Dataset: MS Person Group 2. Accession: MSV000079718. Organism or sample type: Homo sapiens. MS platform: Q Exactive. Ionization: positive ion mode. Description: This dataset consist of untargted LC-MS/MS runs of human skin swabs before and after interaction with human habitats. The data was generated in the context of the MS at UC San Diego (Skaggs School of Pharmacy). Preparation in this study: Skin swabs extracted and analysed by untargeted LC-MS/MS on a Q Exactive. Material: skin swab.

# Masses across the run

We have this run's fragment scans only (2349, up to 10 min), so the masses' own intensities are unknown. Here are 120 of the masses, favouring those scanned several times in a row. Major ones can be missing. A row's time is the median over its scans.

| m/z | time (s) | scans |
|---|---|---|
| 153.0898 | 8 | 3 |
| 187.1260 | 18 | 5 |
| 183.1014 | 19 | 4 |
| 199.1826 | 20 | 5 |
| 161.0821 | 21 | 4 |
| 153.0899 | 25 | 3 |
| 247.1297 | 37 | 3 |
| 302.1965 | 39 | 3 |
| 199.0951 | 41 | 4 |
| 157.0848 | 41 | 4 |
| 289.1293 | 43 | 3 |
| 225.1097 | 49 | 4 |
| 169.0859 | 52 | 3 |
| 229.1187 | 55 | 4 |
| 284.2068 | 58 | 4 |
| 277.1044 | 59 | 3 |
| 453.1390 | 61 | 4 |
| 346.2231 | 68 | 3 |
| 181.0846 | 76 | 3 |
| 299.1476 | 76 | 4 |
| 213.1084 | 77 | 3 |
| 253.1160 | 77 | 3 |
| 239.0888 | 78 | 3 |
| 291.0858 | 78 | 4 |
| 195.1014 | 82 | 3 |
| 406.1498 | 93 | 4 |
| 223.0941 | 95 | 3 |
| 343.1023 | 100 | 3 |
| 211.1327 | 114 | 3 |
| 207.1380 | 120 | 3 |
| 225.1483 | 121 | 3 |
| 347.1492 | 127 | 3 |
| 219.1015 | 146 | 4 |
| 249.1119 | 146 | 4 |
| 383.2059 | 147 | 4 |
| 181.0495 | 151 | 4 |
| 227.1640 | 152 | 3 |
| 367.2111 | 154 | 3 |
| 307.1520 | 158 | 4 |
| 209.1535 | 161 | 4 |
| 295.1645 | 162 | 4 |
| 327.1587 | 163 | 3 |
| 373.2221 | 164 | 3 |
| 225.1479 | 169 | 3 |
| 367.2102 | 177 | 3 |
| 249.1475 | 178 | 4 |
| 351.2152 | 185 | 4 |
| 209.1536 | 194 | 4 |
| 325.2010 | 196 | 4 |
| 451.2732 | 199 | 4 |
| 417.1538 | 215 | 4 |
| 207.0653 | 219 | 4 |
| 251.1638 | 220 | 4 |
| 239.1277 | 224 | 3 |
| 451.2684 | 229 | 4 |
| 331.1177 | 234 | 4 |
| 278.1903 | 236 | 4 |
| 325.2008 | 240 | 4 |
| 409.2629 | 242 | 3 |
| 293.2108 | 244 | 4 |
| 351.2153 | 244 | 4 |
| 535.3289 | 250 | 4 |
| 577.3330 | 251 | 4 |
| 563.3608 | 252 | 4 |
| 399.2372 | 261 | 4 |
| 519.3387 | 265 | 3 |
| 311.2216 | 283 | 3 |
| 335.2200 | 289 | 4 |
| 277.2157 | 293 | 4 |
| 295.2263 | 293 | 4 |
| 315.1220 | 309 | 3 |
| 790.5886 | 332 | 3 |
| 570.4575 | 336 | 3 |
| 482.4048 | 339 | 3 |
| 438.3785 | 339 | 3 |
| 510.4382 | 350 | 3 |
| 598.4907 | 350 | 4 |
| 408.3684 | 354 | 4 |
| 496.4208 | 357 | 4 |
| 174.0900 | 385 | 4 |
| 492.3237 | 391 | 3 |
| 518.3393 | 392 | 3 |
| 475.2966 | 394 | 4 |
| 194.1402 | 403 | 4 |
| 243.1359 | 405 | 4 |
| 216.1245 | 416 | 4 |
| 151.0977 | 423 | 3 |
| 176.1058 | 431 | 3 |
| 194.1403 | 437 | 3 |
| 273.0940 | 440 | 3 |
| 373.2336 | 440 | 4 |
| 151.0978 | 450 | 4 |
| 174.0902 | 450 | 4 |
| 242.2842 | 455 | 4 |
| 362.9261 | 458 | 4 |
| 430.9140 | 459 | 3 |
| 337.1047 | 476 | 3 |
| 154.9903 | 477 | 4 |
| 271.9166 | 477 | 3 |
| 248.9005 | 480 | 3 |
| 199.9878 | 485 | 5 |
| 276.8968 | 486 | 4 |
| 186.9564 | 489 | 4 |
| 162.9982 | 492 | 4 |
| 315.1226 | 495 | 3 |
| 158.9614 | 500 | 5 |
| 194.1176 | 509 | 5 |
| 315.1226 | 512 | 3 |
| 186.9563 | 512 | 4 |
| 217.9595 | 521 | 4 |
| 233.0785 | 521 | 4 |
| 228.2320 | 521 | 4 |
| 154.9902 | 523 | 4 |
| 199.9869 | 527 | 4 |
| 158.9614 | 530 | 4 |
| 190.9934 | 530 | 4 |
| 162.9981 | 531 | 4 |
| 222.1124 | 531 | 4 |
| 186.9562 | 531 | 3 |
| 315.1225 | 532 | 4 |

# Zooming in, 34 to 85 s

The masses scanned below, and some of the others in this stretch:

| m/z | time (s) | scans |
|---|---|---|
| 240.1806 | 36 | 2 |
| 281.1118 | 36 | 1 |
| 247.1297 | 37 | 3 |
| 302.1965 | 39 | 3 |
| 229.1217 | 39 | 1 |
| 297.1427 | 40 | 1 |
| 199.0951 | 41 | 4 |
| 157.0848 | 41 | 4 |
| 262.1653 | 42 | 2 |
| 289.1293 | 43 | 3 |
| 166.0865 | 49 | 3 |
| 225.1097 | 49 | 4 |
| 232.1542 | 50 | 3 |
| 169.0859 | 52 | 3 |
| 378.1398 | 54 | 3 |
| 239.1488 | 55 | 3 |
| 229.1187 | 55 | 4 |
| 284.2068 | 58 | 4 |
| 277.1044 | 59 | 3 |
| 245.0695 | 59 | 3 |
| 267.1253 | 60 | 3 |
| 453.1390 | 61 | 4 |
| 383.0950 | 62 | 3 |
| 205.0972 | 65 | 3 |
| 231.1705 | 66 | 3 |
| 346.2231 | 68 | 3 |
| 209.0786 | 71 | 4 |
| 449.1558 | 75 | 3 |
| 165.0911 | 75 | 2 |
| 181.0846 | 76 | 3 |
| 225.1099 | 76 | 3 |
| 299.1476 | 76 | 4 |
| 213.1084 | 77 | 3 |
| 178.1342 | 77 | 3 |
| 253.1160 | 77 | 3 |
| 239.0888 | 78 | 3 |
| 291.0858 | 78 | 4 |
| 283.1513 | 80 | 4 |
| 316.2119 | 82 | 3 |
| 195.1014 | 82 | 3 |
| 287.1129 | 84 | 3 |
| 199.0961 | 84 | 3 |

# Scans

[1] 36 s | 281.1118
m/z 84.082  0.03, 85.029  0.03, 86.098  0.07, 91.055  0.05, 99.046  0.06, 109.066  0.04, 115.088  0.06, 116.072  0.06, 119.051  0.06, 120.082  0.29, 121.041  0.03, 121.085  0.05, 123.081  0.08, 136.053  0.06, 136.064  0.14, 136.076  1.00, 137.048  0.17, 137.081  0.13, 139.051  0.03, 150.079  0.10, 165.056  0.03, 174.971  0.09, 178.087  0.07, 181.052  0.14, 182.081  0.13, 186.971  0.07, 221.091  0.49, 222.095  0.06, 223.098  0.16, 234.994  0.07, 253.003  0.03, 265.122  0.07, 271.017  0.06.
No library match. No confident formula. Mass differences fit C2H4O2 to 221.091. Fragments with one fitting formula: 136.076 C8H10NO+. Often a marker: 136.076 (tyrosine immonium); isomers are possible.

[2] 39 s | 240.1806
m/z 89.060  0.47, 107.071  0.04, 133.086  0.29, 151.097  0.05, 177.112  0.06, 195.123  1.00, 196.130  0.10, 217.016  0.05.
Likely 3,6,9,12-Tetraoxatetradecan-1-ol, CCOCCOCCOCCOCCO (C10H22O5, [M+NH4]+). Estimated probability 0.72. Likely class: Organooxygen compounds.
Ranked candidates for C10H22O5 [M+NH4]+: 3,6,9,12-Tetraoxatetradecan-1-ol, CCOCCOCCOCCOCCO: 72%; other: 28%
Assigned peaks: 89.060 = C4H9O2+; 107.071 = C4H11O3+ (*OCCOCCO); 151.097 = C6H15O4+ (*OCCOCCOCCO); 177.112 = C8H17O4+; 195.123 = C8H19O5+ (loss of C2H7N)

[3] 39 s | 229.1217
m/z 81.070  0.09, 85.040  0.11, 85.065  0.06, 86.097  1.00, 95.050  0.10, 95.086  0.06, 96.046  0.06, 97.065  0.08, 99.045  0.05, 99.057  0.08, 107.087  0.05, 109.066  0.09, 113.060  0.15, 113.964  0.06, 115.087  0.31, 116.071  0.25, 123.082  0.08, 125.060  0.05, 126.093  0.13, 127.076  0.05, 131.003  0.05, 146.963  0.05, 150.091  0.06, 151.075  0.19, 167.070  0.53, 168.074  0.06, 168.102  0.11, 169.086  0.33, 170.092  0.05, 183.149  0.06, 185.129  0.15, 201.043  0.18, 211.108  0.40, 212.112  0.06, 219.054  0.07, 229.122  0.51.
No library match. No confident formula. Mass differences fit C6H6 to 151.075. Fragments with one fitting formula: 125.060 C7H9O2+, 113.060 C6H9O2+, 97.065 C6H9O+, 95.086 C7H11+, 95.050 C6H7O+, 86.097 C5H12N+, 85.065 C5H9O+, 81.070 C6H9+. Often a marker: 86.097 (leucine or isoleucine immonium); isomers are possible.

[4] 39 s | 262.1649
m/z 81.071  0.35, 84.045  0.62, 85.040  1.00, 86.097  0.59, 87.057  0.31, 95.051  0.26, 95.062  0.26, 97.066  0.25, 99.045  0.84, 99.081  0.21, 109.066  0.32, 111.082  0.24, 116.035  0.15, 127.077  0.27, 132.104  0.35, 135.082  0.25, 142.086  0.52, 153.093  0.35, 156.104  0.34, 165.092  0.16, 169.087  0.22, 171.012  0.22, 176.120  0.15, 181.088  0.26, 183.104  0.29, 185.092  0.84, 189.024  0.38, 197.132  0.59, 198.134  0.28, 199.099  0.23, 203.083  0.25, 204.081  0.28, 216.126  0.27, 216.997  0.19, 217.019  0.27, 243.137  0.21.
Ion formula probably C12H24NO5+. This spectrum alone may not be enough to confirm it. Much of the strong signal is not assigned to this ion.

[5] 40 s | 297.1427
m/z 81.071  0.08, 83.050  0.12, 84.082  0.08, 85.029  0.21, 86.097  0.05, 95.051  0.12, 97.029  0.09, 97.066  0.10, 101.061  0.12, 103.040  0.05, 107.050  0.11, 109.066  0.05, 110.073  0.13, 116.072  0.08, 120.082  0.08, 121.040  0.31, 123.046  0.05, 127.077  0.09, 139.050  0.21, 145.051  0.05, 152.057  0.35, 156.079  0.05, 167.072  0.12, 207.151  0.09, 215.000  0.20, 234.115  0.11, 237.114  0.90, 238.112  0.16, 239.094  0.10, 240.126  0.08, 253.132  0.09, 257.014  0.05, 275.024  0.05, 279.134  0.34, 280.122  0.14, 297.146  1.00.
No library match. No confident formula. Fragments with one fitting formula: 145.051 C7H5N4+, 139.050 C6H7N2O2+, 85.029 C4H5O2+.

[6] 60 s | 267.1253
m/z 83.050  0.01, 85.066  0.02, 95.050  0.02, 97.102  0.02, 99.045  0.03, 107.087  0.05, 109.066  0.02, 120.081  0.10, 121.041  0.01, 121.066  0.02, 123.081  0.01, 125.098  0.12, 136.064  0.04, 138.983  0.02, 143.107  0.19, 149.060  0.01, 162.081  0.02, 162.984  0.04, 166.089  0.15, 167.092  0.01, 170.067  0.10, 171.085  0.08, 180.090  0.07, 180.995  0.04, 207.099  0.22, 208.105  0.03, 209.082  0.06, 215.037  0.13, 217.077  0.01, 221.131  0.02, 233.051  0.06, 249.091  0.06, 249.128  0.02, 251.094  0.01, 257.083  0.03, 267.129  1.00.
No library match. No confident formula. Fragments with one fitting formula: 143.107 C8H15O2+, 120.081 C8H10N+. Often a marker: 120.081 (phenylalanine immonium); isomers are possible.

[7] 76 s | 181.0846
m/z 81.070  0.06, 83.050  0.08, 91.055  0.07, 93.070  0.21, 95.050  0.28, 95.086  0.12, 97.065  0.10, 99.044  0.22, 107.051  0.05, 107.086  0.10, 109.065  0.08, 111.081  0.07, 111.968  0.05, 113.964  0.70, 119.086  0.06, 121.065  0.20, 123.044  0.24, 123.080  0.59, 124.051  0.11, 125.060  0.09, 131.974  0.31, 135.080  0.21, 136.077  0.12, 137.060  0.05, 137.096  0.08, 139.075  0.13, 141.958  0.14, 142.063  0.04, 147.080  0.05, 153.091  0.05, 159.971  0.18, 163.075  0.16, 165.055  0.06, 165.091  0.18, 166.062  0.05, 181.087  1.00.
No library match. No confident formula. Mass differences fit H2O to 163.075, C2H2O to 139.075. Fragments with one fitting formula: 137.096 C9H13O+, 125.060 C7H9O2+, 124.051 C5H6N3O+, 123.044 C7H7O2+, 121.065 C8H9O+, 119.086 C9H11+, 111.081 C7H11O+, 109.065 C7H9O+, 107.086 C8H11+, 99.044 C5H7O2+, 97.065 C6H9O+, 95.086 C7H11+, 95.050 C6H7O+, 93.070 C7H9+, 91.055 C7H7+, 83.050 C5H7O+, 81.070 C6H9+.

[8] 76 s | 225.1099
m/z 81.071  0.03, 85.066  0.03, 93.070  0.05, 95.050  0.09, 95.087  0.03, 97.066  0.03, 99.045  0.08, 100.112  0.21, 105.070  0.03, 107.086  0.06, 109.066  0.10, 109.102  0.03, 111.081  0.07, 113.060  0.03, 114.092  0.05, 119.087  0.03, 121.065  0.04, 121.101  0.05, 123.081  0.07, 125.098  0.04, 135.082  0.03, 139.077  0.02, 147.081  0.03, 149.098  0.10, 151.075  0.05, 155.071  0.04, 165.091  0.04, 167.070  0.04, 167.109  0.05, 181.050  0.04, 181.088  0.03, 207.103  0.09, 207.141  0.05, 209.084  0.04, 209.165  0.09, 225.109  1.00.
Ion formula probably C10H18NaO4+. A better scan would help confirm this.

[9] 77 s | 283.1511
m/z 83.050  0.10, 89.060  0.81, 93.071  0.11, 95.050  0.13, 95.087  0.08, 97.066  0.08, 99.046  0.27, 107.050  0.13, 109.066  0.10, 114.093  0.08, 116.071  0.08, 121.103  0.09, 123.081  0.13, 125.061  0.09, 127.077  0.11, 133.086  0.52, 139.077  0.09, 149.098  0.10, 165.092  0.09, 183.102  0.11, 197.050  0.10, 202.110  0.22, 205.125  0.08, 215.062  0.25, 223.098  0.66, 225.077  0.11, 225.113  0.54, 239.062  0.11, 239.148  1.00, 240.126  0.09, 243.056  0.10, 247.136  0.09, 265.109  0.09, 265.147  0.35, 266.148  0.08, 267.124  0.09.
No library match. No confident formula. Fragments with one fitting formula: 133.086 C6H13O3+, 89.060 C4H9O2+. Often a marker: 133.086 (polyethylene glycol unit), 89.060 (polyethylene glycol unit); isomers are possible.

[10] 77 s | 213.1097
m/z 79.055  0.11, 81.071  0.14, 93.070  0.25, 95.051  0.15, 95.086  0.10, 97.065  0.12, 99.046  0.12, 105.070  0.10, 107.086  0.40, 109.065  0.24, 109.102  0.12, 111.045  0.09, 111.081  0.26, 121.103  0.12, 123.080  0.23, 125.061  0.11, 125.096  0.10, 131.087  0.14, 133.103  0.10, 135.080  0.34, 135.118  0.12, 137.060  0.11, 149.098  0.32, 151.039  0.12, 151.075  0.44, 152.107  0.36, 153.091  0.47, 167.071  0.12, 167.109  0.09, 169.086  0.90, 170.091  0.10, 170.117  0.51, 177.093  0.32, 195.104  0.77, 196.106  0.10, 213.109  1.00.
Ion formula probably C9H18NaO4+. This spectrum alone may not be enough to confirm it.

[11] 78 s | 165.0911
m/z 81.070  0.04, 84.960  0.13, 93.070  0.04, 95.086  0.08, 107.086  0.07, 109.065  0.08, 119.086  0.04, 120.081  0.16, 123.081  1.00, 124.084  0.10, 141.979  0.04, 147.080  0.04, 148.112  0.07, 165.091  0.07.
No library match. Tentative formulas, best first: C10H13O2+ 0.84. Under C10H13O2+: assigned product ions: 147.080 C10H11O+, 109.065 C7H9O+, 107.086 C8H11+, 95.086 C7H11+, 81.070 C6H9+.

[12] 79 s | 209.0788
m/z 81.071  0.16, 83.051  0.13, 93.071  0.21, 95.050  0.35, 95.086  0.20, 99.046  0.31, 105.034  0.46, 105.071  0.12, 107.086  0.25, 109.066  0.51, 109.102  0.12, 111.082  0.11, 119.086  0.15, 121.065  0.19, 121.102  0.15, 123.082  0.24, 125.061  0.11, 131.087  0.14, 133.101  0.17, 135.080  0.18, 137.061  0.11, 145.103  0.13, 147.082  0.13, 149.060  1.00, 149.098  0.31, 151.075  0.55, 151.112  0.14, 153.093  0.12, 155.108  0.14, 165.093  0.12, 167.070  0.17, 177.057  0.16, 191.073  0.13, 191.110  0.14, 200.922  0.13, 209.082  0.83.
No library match. No confident formula. Fragments with one fitting formula: 107.086 C8H11+, 95.086 C7H11+, 95.050 C6H7O+.

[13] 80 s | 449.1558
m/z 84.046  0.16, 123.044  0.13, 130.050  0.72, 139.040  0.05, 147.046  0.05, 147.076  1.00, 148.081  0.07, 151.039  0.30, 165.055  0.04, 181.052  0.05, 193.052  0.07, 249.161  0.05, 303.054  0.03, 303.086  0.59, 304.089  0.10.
C21H25N2O9+; most likely C21H24N2O9 as [M+H]+. No structure assigned. Estimated probability 0.88.
Ranked candidates for C21H24N2O9 [M+H]+: NC(=O)CCC(NCc1c(O)cc(O)c2c1OC(c1ccc(O)c(O)c1)C(O)C2)C(=O)O (in silico): 15%; other: 85%
Assigned peaks: 123.044 = C7H7O2+; 130.050 = C5H8NO3+; 147.076 = C5H11N2O3+; 151.039 = C8H7O3+; 303.086 = C16H15O6+

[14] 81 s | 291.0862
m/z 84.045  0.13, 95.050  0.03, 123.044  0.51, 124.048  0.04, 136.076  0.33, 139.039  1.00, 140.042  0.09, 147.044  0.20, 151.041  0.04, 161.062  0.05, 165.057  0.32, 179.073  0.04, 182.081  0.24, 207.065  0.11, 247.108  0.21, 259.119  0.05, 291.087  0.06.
[M+H]+ of C15H14O6; best candidate, uncertain: epicatechin, Oc1cc(O)c2c(c1)OC(c1ccc(O)c(O)c1)C(O)C2. Estimated probability 0.61.
Ranked candidates for C15H14O6 [M+H]+: epicatechin, Oc1cc(O)c2c(c1)OC(c1ccc(O)c(O)c1)C(O)C2: 61%; Oc1cc(O)c(CC2OC2c2ccc(O)c(O)c2)c(O)c1: 3%; 2-(2,3-dihydroxyphenyl)-3,4-dihydro-2H-chromene-3,5,7-triol, Oc1cc(O)c2c(c1)OC(c1cccc(O)c1O)C(O)C2: 3%; other: 33%
Assigned peaks: 123.044 = C7H7O2+; 139.039 = C7H7O3+; 147.044 = C9H7O2+; 207.065 = C11H11O4+ (loss of C4H4O2); 291.087 = precursor

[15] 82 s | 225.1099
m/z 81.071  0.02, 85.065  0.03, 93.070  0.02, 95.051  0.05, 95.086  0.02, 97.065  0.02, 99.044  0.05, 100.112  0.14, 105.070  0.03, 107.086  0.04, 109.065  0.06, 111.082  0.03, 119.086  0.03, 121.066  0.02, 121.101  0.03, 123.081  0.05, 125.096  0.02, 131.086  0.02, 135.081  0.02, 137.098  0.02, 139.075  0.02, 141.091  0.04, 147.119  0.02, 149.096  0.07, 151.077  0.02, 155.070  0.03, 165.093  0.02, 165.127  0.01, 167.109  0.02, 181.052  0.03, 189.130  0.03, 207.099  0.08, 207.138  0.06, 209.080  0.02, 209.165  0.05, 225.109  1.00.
Ion formula probably C10H18NaO4+. Estimated probability 0.74.
Assigned peaks: 85.065 = C5H9O+; 93.070 = C7H9+; 95.086 = C7H11+; 97.065 = C6H9O+; 99.044 = C5H7O2+; 105.070 = C8H9+; 107.086 = C8H11+; 109.065 = C7H9O+; 119.086 = C9H11+; 121.101 = C9H13+; 131.086 = C10H11+; 139.075 = C8H11O2+; 141.091 = C8H13O2+ (loss of C2H5NaO2); 149.096 = C10H13O+; 155.070 = C8H11O3+; 207.099 = C10H16NaO3+ (loss of H2O); 225.109 = precursor

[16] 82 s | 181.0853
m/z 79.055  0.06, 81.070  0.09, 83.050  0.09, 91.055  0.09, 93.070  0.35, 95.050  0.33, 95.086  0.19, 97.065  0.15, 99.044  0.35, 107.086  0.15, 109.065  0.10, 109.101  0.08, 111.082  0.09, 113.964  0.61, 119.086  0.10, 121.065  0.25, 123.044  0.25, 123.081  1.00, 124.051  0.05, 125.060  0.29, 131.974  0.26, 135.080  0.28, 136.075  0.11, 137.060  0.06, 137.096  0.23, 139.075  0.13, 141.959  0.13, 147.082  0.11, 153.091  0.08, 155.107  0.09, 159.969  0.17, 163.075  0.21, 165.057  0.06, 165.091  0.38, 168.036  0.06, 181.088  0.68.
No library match. No confident formula. Mass differences fit H2O to 163.075, CO2 to 137.096, C2H4O2 to 121.065, C3H2O3 to 95.086. Fragments with one fitting formula: 153.091 C9H13O2+, 137.096 C9H13O+, 137.060 C8H9O2+, 125.060 C7H9O2+, 123.044 C7H7O2+, 121.065 C8H9O+, 119.086 C9H11+, 109.101 C8H13+, 109.065 C7H9O+, 107.086 C8H11+, 99.044 C5H7O2+, 97.065 C6H9O+, 95.086 C7H11+, 95.050 C6H7O+, 93.070 C7H9+, 91.055 C7H7+, 83.050 C5H7O+, 81.070 C6H9+, 79.055 C6H7+.

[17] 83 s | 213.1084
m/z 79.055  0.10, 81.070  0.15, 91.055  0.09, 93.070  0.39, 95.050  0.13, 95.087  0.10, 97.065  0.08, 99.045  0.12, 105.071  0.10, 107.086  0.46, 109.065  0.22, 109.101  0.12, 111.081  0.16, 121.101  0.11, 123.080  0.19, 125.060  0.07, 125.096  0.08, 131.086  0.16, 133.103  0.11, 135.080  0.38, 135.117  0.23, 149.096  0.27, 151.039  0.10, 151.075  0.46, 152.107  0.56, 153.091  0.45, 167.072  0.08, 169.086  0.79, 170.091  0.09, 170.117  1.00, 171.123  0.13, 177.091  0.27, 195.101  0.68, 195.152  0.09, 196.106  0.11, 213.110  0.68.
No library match. No confident formula.

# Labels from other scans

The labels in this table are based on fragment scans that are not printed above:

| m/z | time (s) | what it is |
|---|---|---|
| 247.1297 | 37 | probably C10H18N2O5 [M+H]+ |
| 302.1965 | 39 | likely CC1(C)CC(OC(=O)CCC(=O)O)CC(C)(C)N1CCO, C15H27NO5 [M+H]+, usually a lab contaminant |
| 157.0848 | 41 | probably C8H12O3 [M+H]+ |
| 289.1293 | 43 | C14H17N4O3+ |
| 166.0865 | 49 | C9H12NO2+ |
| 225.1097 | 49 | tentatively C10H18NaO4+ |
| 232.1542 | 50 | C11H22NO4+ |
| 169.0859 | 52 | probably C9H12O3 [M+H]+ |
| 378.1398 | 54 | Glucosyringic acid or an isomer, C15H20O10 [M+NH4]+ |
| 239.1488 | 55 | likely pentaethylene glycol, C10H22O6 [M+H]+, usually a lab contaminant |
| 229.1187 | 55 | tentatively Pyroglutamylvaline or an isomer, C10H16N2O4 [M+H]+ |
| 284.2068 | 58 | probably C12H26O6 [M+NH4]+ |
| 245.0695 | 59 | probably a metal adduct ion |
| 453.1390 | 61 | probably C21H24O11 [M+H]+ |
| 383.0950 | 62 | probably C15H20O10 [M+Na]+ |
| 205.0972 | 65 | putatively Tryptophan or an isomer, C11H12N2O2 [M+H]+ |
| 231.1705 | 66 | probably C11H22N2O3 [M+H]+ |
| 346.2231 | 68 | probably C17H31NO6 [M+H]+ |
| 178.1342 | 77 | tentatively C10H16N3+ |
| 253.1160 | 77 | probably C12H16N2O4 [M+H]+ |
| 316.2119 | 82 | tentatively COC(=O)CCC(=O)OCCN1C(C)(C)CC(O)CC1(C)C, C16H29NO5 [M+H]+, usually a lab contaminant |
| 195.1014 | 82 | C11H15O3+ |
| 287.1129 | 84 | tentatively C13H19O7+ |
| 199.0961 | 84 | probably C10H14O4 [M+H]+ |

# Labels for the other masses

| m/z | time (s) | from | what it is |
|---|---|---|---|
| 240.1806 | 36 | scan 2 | likely 3,6,9,12-Tetraoxatetradecan-1-ol, C10H22O5 [M+NH4]+, usually a lab contaminant |
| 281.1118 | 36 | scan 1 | unknown |
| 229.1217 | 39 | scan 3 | unknown |
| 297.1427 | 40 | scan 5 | unknown |
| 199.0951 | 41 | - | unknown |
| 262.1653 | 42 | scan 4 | tentatively C12H24NO5+ (the spectrum may be mixed) |
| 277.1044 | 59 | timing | probably [M+K]+ of the molecule that gives 239.1488 (likely pentaethylene glycol), usually a lab contaminant |
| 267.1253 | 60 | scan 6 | unknown |
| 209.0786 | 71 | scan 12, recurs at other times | unknown (perhaps background, or a peak's tail) |
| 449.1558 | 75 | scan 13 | probably C21H24N2O9 [M+H]+ |
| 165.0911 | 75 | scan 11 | unknown |
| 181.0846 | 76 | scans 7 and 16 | unknown |
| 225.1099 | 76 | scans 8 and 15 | tentatively C10H18NaO4+ |
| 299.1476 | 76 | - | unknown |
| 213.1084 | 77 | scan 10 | tentatively C9H18NaO4+ |
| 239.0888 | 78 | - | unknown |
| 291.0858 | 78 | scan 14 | tentatively epicatechin, C15H14O6 [M+H]+ |
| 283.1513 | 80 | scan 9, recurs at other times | unknown (perhaps background, or a peak's tail) |

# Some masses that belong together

- At 55 s, 2 masses probably come from one molecule, likely pentaethylene glycol (C10H22O6), usually a lab contaminant: 239.1488 [M+H]+ and 277.1044 [M+K]+.